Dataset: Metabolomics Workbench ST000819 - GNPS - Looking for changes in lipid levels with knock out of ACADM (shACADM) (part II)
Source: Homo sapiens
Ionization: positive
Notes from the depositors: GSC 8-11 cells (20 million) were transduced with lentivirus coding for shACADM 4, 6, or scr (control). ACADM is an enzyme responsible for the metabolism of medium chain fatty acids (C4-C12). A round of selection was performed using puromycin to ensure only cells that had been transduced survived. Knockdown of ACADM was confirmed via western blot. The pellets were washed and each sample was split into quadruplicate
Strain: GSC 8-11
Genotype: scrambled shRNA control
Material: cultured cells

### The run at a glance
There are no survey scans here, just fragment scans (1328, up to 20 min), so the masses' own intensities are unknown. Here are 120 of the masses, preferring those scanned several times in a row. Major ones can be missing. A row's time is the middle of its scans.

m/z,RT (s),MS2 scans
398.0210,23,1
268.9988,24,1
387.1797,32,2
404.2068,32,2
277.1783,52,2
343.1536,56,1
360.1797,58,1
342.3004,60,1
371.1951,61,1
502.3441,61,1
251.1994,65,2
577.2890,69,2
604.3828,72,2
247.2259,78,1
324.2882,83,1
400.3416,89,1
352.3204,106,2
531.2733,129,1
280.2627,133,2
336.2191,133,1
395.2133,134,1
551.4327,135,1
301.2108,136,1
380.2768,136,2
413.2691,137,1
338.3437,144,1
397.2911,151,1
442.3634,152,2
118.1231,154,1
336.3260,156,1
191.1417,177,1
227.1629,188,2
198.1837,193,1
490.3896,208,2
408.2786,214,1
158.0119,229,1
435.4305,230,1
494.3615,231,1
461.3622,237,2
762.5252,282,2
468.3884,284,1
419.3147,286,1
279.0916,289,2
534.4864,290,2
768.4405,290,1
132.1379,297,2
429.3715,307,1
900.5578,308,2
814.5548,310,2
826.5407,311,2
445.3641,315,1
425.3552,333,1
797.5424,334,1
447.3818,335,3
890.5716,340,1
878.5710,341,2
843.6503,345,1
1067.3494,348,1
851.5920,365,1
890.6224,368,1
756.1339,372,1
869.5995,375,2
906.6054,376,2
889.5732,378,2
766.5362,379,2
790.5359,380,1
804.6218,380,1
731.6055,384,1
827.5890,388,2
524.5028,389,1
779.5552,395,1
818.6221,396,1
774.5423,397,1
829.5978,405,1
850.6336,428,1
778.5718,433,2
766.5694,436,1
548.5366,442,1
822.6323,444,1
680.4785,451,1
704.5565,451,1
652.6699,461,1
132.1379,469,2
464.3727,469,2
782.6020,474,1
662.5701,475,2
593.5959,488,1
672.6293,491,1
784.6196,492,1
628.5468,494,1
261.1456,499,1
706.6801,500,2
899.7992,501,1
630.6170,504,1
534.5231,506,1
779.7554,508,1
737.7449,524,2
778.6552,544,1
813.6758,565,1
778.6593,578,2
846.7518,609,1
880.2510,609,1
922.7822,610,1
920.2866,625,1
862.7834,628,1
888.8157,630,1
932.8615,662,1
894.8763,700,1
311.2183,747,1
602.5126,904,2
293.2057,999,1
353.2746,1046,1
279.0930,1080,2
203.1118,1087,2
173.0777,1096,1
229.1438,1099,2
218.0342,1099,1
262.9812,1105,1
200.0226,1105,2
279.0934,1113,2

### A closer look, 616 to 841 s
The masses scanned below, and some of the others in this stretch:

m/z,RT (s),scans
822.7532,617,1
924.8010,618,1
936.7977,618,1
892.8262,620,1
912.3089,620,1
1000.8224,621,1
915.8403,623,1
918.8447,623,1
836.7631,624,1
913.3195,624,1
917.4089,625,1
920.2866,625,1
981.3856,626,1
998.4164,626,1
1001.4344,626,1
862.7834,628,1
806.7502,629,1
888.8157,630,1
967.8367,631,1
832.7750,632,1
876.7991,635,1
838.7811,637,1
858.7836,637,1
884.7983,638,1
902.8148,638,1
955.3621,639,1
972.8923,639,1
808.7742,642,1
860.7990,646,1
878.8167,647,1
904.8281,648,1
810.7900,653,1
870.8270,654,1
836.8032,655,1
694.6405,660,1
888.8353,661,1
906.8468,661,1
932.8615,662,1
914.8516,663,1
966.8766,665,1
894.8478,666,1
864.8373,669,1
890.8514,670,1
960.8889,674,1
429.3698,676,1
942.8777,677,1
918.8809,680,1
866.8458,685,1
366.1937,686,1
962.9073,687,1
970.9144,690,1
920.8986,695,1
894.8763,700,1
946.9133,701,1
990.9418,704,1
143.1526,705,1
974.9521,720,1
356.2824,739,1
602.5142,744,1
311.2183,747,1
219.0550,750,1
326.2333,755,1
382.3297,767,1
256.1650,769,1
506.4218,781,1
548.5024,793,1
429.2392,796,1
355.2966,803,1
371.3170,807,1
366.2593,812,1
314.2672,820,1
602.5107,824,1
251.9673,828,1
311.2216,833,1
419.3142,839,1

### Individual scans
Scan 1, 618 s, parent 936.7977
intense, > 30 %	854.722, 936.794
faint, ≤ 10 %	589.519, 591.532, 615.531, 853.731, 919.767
The ion is C60H106NO6+. Confidence 0.93. Class: Glycerolipids.
Annotated peaks:
  589.519 = C38H69O4+
  591.532 = C38H71O4+
  615.531 = C40H71O4+
  853.731 = C55H97O6+
  854.722 = C54H96NO6+
  919.767 = C60H103O6+
  936.794 = precursor

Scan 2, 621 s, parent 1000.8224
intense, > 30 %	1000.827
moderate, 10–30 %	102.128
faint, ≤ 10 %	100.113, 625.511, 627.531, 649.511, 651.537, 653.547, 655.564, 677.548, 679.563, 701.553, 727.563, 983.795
Neutral losses: NH3 to 983.795. Fragments with one fitting formula: 102.128 C6H16N+, 100.113 C6H14N+. No confident formula. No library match.

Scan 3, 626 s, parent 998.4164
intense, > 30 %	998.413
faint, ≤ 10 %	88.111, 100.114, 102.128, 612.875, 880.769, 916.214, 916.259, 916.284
Fragments with one fitting formula: 102.128 C6H16N+, 88.111 C5H14N+. No confident formula. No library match.

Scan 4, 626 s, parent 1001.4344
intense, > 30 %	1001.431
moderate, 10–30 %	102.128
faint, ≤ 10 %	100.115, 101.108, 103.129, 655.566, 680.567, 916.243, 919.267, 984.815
Fragments with one fitting formula: 102.128 C6H16N+, 101.108 C5H13N2+. No confident formula. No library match.

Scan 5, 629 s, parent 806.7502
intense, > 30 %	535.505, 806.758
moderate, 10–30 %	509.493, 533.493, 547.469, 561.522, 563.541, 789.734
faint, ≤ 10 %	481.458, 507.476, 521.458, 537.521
Best ion formula, uncertain: C51H100NO5+.
Annotated peaks:
  481.458 = C31H61O3+
  507.476 = C33H63O3+
  509.493 = C33H65O3+
  521.458 = C33H61O4+
  533.493 = C35H65O3+
  535.505 = C35H67O3+
  537.521 = C35H69O3+
  561.522 = C37H69O3+
  563.541 = C37H71O3+
  789.734 = C51H97O5+
  806.758 = precursor

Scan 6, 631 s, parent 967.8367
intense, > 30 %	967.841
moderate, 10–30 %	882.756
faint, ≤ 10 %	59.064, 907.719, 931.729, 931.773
Best ion formula, uncertain: C61H111N2O6+. This ion alone may not settle the call. Confidence 0.87.
Annotated peaks:
  882.756 = C56H100NO6+
  967.841 = precursor

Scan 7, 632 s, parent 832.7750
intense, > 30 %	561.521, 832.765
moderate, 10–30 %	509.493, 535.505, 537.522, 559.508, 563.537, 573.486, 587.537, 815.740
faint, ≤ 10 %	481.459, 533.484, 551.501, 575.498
Formula only (level 4): ion C53H102NO5+; adduct uncertain.
Annotated peaks:
  481.459 = C31H61O3+
  509.493 = C33H65O3+
  535.505 = C35H67O3+
  537.522 = C35H69O3+
  551.501 = C35H67O4+
  559.508 = C37H67O3+
  561.521 = C37H69O3+
  563.537 = C37H71O3+
  575.498 = C37H67O4+
  587.537 = C39H71O3+
  832.765 = precursor

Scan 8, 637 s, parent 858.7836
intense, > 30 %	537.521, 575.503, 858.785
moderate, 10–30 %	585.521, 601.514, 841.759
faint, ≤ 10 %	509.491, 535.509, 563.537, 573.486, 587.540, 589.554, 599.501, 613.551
Best ion formula, uncertain: C55H104NO5+.
Annotated peaks:
  509.491 = C33H65O3+
  535.509 = C35H67O3+
  537.521 = C35H69O3+
  563.537 = C37H71O3+
  573.486 = C37H65O4+
  575.503 = C37H67O4+
  585.521 = C39H69O3+
  587.540 = C39H71O3+
  589.554 = C39H73O3+
  601.514 = C39H69O4+
  613.551 = C41H73O3+
  841.759 = C55H101O5+
  858.785 = precursor

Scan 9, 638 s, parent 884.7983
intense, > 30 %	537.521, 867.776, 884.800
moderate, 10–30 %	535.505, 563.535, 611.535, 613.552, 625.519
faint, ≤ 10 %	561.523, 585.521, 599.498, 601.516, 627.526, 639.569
Ion C57H106NO5+, likely [M+NH4]+ of C57H102O5; structure open. Confidence 0.98. Class: Glycerolipids.
Annotated peaks:
  535.505 = C35H67O3+
  537.521 = C35H69O3+
  561.523 = C37H69O3+
  563.535 = C37H71O3+
  585.521 = C39H69O3+
  599.498 = C39H67O4+
  601.516 = C39H69O4+
  611.535 = C41H71O3+
  613.552 = C41H73O3+
  639.569 = C43H75O3+
  867.776 = C57H103O5+
  884.800 = precursor

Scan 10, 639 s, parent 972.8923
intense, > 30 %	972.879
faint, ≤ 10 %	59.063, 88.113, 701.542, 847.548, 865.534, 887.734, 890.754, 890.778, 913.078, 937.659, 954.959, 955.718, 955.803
Best ion formula, uncertain: C62H118NO6+.

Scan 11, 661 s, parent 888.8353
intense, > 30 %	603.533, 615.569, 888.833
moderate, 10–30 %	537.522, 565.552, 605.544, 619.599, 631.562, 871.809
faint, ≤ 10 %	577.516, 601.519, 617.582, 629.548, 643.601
Ion C57H110NO5+, likely [M+NH4]+ of C57H106O5; structure open. Confidence 0.86.
Annotated peaks:
  537.522 = C35H69O3+
  565.552 = C37H73O3+
  577.516 = C37H69O4+
  603.533 = C39H71O4+
  615.569 = C41H75O3+
  617.582 = C41H77O3+
  619.599 = C41H79O3+
  631.562 = C41H75O4+
  643.601 = C43H79O3+
  871.809 = C57H107O5+
  888.833 = precursor

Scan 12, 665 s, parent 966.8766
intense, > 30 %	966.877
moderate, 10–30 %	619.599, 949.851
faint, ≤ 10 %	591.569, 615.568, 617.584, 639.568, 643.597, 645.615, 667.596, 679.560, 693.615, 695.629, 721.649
Best ion formula, uncertain: C63H116NO5+. This ion alone may not settle the call. Confidence 0.55.
Annotated peaks:
  591.569 = C39H75O3+
  615.568 = C41H75O3+
  617.584 = C41H77O3+
  619.599 = C41H79O3+
  639.568 = C43H75O3+
  643.597 = C43H79O3+
  645.615 = C43H81O3+
  693.615 = C47H81O3+
  695.629 = C47H83O3+
  721.649 = C49H85O3+
  949.851 = C63H113O5+
  966.877 = precursor

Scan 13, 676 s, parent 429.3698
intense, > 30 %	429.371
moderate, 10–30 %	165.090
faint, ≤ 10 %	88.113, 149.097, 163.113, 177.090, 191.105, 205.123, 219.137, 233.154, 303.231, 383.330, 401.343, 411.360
Best ion formula, uncertain: C29H49O2+. A better scan would help confirm this. Confidence 0.86.
Candidates, with the chance of each:
  0.10 Cc1c(C)c2c(c(C)c1O)C=CC(C)(CCCC(C)CCCC(C)CCCC(C)C)O2 as [M+H]+
  0.07 Tocopherylquinone, CC1=C(C)C(=O)C(CCC(C)(O)CCCC(C)CCCC(C)CCCC(C)C)=C(C)C1=O as [M+H-H2O]+
  0.03 Cc1c(C)c2c(c(C)c1O)CCC(C)(CCCC(C)CCCC(C)CCCC(C)(C)O)O2 as [M+H-H2O]+
  0.03 13-hydroxy-alpha-tocopherol, Cc1c(C)c2c(c(C)c1O)CCC(C)(CCCC(C)CCCC(C)CCCC(C)CO)O2 as [M+H-H2O]+
  0.77 none of these
Annotated peaks:
  149.097 = C10H13O+
  163.113 = C11H15O+
  165.090 = C10H13O2+
  177.090 = C11H13O2+
  191.105 = C12H15O2+
  205.123 = C13H17O2+
  219.137 = C14H19O2+
  233.154 = C15H21O2+
  303.231 = C20H31O2+
  383.330 = C27H43O+
  401.343 = C27H45O2+
  411.360 = C29H47O+
  429.371 = precursor

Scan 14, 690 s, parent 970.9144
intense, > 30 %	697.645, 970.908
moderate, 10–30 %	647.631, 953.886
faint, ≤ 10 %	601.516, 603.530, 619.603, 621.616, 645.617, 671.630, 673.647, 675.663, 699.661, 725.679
Best ion formula, uncertain: C63H120NO5+.
Annotated peaks:
  601.516 = C39H69O4+
  603.530 = C39H71O4+
  619.603 = C41H79O3+
  621.616 = C41H81O3+
  645.617 = C43H81O3+
  647.631 = C43H83O3+
  671.630 = C45H83O3+
  673.647 = C45H85O3+
  675.663 = C45H87O3+
  697.645 = C47H85O3+
  699.661 = C47H87O3+
  725.679 = C49H89O3+
  953.886 = C63H117O5+
  970.908 = precursor

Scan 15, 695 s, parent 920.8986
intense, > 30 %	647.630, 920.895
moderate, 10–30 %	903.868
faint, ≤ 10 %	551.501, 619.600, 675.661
Best ion formula, uncertain: C59H118NO5+.
Annotated peaks:
  551.501 = C35H67O4+
  619.600 = C41H79O3+
  647.630 = C43H83O3+
  675.661 = C45H87O3+
  903.868 = C59H115O5+
  920.895 = precursor

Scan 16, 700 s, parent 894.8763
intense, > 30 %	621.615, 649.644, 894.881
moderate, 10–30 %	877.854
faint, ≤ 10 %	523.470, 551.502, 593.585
Best ion formula, uncertain: C57H116NO5+.
Annotated peaks:
  593.585 = C39H77O3+
  621.615 = C41H81O3+
  649.644 = C43H85O3+
  877.854 = C57H113O5+
  894.881 = precursor

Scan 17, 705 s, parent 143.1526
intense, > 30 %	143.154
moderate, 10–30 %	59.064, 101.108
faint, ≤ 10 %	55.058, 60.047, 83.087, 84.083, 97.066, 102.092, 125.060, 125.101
Ion C8H19N2+, likely [M+H]+ of C8H18N2; structure open.

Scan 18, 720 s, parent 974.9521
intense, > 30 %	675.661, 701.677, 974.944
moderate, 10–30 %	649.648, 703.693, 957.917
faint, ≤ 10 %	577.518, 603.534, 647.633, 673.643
Best ion formula, uncertain: C63H124NO5+.
Annotated peaks:
  577.518 = C37H69O4+
  647.633 = C43H83O3+
  649.648 = C43H85O3+
  673.643 = C45H85O3+
  675.661 = C45H87O3+
  701.677 = C47H89O3+
  703.693 = C47H91O3+
  957.917 = C63H121O5+
  974.944 = precursor

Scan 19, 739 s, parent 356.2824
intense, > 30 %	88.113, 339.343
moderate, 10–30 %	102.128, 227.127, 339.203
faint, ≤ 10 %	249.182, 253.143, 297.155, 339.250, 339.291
Fragments with one fitting formula: 102.128 C6H16N+, 88.113 C5H14N+. No confident formula. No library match.

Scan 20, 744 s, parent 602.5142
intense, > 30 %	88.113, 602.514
Fragments with one fitting formula: 88.113 C5H14N+. Ranked ion formulas (unconfirmed): C38H68NO4+, score 0.38. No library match.

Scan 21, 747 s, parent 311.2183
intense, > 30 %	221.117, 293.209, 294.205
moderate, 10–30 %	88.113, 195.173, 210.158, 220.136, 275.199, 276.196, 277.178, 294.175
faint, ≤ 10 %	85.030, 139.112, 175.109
Neutral losses: H2O to 293.209, 2 H2O to 275.199. Fragments with one fitting formula: 88.113 C5H14N+. No confident formula. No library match.

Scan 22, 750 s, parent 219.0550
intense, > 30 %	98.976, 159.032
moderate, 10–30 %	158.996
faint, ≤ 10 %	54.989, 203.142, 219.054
Reads as metal adduct ion. Confidence 0.60.

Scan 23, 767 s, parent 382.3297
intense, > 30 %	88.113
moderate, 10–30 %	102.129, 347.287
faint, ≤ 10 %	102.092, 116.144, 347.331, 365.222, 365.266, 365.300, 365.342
Ranked ion formulas (unconfirmed): C23H44NO3+, score 0.79. If right, neutral C23H43NO3, [M+H]+. Under C23H44NO3+: assigned ions: 116.144 C7H18N+, 102.129 C6H16N+, 102.092 C5H12NO+, 88.113 C5H14N+. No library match.

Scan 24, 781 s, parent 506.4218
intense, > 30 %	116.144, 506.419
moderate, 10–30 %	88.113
Fragments with one fitting formula: 116.144 C7H18N+, 88.113 C5H14N+. Ranked ion formulas (unconfirmed): C31H56NO4+, score 0.32. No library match.

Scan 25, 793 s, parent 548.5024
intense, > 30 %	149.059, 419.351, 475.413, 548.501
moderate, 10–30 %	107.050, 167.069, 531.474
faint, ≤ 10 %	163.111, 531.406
[M+NH4]+ of C35H62O3; probably Irganox 1076, CCCCCCCCCCCCCCCCCCOC(=O)CCc1cc(C(C)(C)C)c(O)c(C(C)(C)C)c1 or a near isomer. Confidence 0.87. Class: Fatty Acyls.
Candidates for C35H62O3 [M+NH4]+, with the chance of each:
  0.39 Irganox 1076, CCCCCCCCCCCCCCCCCCOC(=O)CCc1cc(C(C)(C)C)c(O)c(C(C)(C)C)c1
  0.03 octadecyl 3-(2,3-ditert-butyl-4-hydroxyphenyl)propanoate, CCCCCCCCCCCCCCCCCCOC(=O)CCc1ccc(O)c(C(C)(C)C)c1C(C)(C)C
  0.58 none of these
Annotated peaks:
  107.050 = C7H7O+
  149.059 = C9H9O2+
  163.111 = C11H15O+
  167.069 = C9H11O3+
  419.351 = C27H47O3+
  475.413 = C31H55O3+
  531.474 = C35H63O3+
  548.501 = precursor

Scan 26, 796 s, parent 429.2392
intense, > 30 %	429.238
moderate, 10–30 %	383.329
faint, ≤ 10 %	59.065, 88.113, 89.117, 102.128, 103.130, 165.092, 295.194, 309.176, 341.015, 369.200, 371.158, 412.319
Fragments with one fitting formula: 102.128 C6H16N+, 88.113 C5H14N+. No confident formula. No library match.

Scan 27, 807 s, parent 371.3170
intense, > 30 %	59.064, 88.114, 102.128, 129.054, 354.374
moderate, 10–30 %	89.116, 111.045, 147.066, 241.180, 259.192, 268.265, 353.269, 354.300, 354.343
Fragments with one fitting formula: 102.128 C6H16N+. No confident formula. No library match.

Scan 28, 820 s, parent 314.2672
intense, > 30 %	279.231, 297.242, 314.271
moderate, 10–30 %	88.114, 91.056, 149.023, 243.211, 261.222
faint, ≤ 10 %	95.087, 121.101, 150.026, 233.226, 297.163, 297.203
Ion C18H36NO3+, likely [M+NH4]+ of C18H32O3; structure open. Confidence 0.85.
Annotated peaks:
  121.101 = C9H13+
  233.226 = C17H29+
  243.211 = C18H27+
  261.222 = C18H29O+
  279.231 = C18H31O2+
  297.242 = C18H33O3+
  314.271 = precursor

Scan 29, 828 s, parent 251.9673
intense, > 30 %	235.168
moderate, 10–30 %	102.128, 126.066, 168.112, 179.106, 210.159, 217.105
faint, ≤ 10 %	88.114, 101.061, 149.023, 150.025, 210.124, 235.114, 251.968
No confident formula. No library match.

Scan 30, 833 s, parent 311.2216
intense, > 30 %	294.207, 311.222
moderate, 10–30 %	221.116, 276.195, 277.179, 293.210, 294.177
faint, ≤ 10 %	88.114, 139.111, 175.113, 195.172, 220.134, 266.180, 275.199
Best ion formula, uncertain: C18H31O4+.

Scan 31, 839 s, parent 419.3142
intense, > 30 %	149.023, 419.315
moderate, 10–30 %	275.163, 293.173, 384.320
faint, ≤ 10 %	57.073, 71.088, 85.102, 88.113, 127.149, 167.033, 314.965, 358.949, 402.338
Ranked ion formulas (unconfirmed): C26H43O4+, score 0.62. If right, neutral C26H42O4, [M+H]+. Under C26H43O4+: fragment formulas: 293.173 C17H25O4+, 275.163 C17H23O3+, 167.033 C8H7O4+, 149.023 C8H5O3+, 127.149 C9H19+, 85.102 C6H13+. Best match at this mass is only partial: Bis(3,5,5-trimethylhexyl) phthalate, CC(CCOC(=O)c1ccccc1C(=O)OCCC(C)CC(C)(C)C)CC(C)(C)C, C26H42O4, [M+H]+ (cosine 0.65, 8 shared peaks).

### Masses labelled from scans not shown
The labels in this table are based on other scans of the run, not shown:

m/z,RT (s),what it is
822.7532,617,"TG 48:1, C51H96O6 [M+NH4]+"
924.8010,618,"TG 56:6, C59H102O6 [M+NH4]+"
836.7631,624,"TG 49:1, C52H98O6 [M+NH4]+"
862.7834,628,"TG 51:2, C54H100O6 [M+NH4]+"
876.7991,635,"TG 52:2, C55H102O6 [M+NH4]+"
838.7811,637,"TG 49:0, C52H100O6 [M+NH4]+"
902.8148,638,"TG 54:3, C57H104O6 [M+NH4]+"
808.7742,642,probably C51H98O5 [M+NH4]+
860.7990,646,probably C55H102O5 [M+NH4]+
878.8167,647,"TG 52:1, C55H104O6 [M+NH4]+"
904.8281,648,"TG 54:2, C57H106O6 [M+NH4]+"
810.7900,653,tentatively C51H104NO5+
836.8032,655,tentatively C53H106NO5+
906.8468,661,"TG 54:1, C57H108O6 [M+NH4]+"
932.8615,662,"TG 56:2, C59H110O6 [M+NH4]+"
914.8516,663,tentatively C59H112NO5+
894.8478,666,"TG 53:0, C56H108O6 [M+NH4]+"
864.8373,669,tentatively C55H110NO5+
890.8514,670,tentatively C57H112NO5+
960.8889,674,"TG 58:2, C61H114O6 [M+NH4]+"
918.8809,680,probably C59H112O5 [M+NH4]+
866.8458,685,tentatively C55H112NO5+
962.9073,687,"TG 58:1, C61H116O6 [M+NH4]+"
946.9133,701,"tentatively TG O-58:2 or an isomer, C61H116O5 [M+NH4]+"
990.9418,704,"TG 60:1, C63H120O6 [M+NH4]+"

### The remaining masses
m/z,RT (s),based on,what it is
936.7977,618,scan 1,C60H106NO6+
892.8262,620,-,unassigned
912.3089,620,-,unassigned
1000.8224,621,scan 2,unassigned
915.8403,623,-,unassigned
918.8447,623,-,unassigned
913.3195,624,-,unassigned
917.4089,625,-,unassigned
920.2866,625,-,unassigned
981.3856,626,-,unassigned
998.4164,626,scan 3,unassigned
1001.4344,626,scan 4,unassigned
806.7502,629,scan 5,tentatively C51H100NO5+
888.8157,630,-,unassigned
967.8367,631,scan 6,tentatively C61H111N2O6+
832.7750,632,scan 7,C53H102NO5+
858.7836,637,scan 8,tentatively C55H104NO5+
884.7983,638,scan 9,probably C57H102O5 [M+NH4]+
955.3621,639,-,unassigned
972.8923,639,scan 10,tentatively C62H118NO6+
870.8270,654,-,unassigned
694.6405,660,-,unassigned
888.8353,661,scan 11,probably C57H106O5 [M+NH4]+
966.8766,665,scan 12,tentatively C63H116NO5+
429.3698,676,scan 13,tentatively C29H49O2+
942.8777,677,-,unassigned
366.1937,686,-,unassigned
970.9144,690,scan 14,tentatively C63H120NO5+
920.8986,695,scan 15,tentatively C59H118NO5+
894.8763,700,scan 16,tentatively C57H116NO5+
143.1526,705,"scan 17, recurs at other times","probably C8H18N2 [M+H]+ (perhaps background, or a peak's tail)"
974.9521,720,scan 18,tentatively C63H124NO5+
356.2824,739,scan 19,unassigned
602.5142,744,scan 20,unassigned
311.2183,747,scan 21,unassigned
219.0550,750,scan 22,probably a metal adduct ion
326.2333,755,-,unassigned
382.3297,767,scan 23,unassigned
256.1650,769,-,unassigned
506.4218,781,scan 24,unassigned
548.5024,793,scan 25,"likely Irganox 1076 or an isomer, C35H62O3 [M+NH4]+, usually a lab contaminant"
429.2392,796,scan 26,unassigned
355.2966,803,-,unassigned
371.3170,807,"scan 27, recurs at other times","unassigned (perhaps background, or a peak's tail)"
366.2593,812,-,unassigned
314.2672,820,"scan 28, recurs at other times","probably C18H32O3 [M+NH4]+ (perhaps background, or a peak's tail)"
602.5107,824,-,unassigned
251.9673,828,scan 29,unassigned
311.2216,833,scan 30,tentatively C18H31O4+
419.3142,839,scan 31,unassigned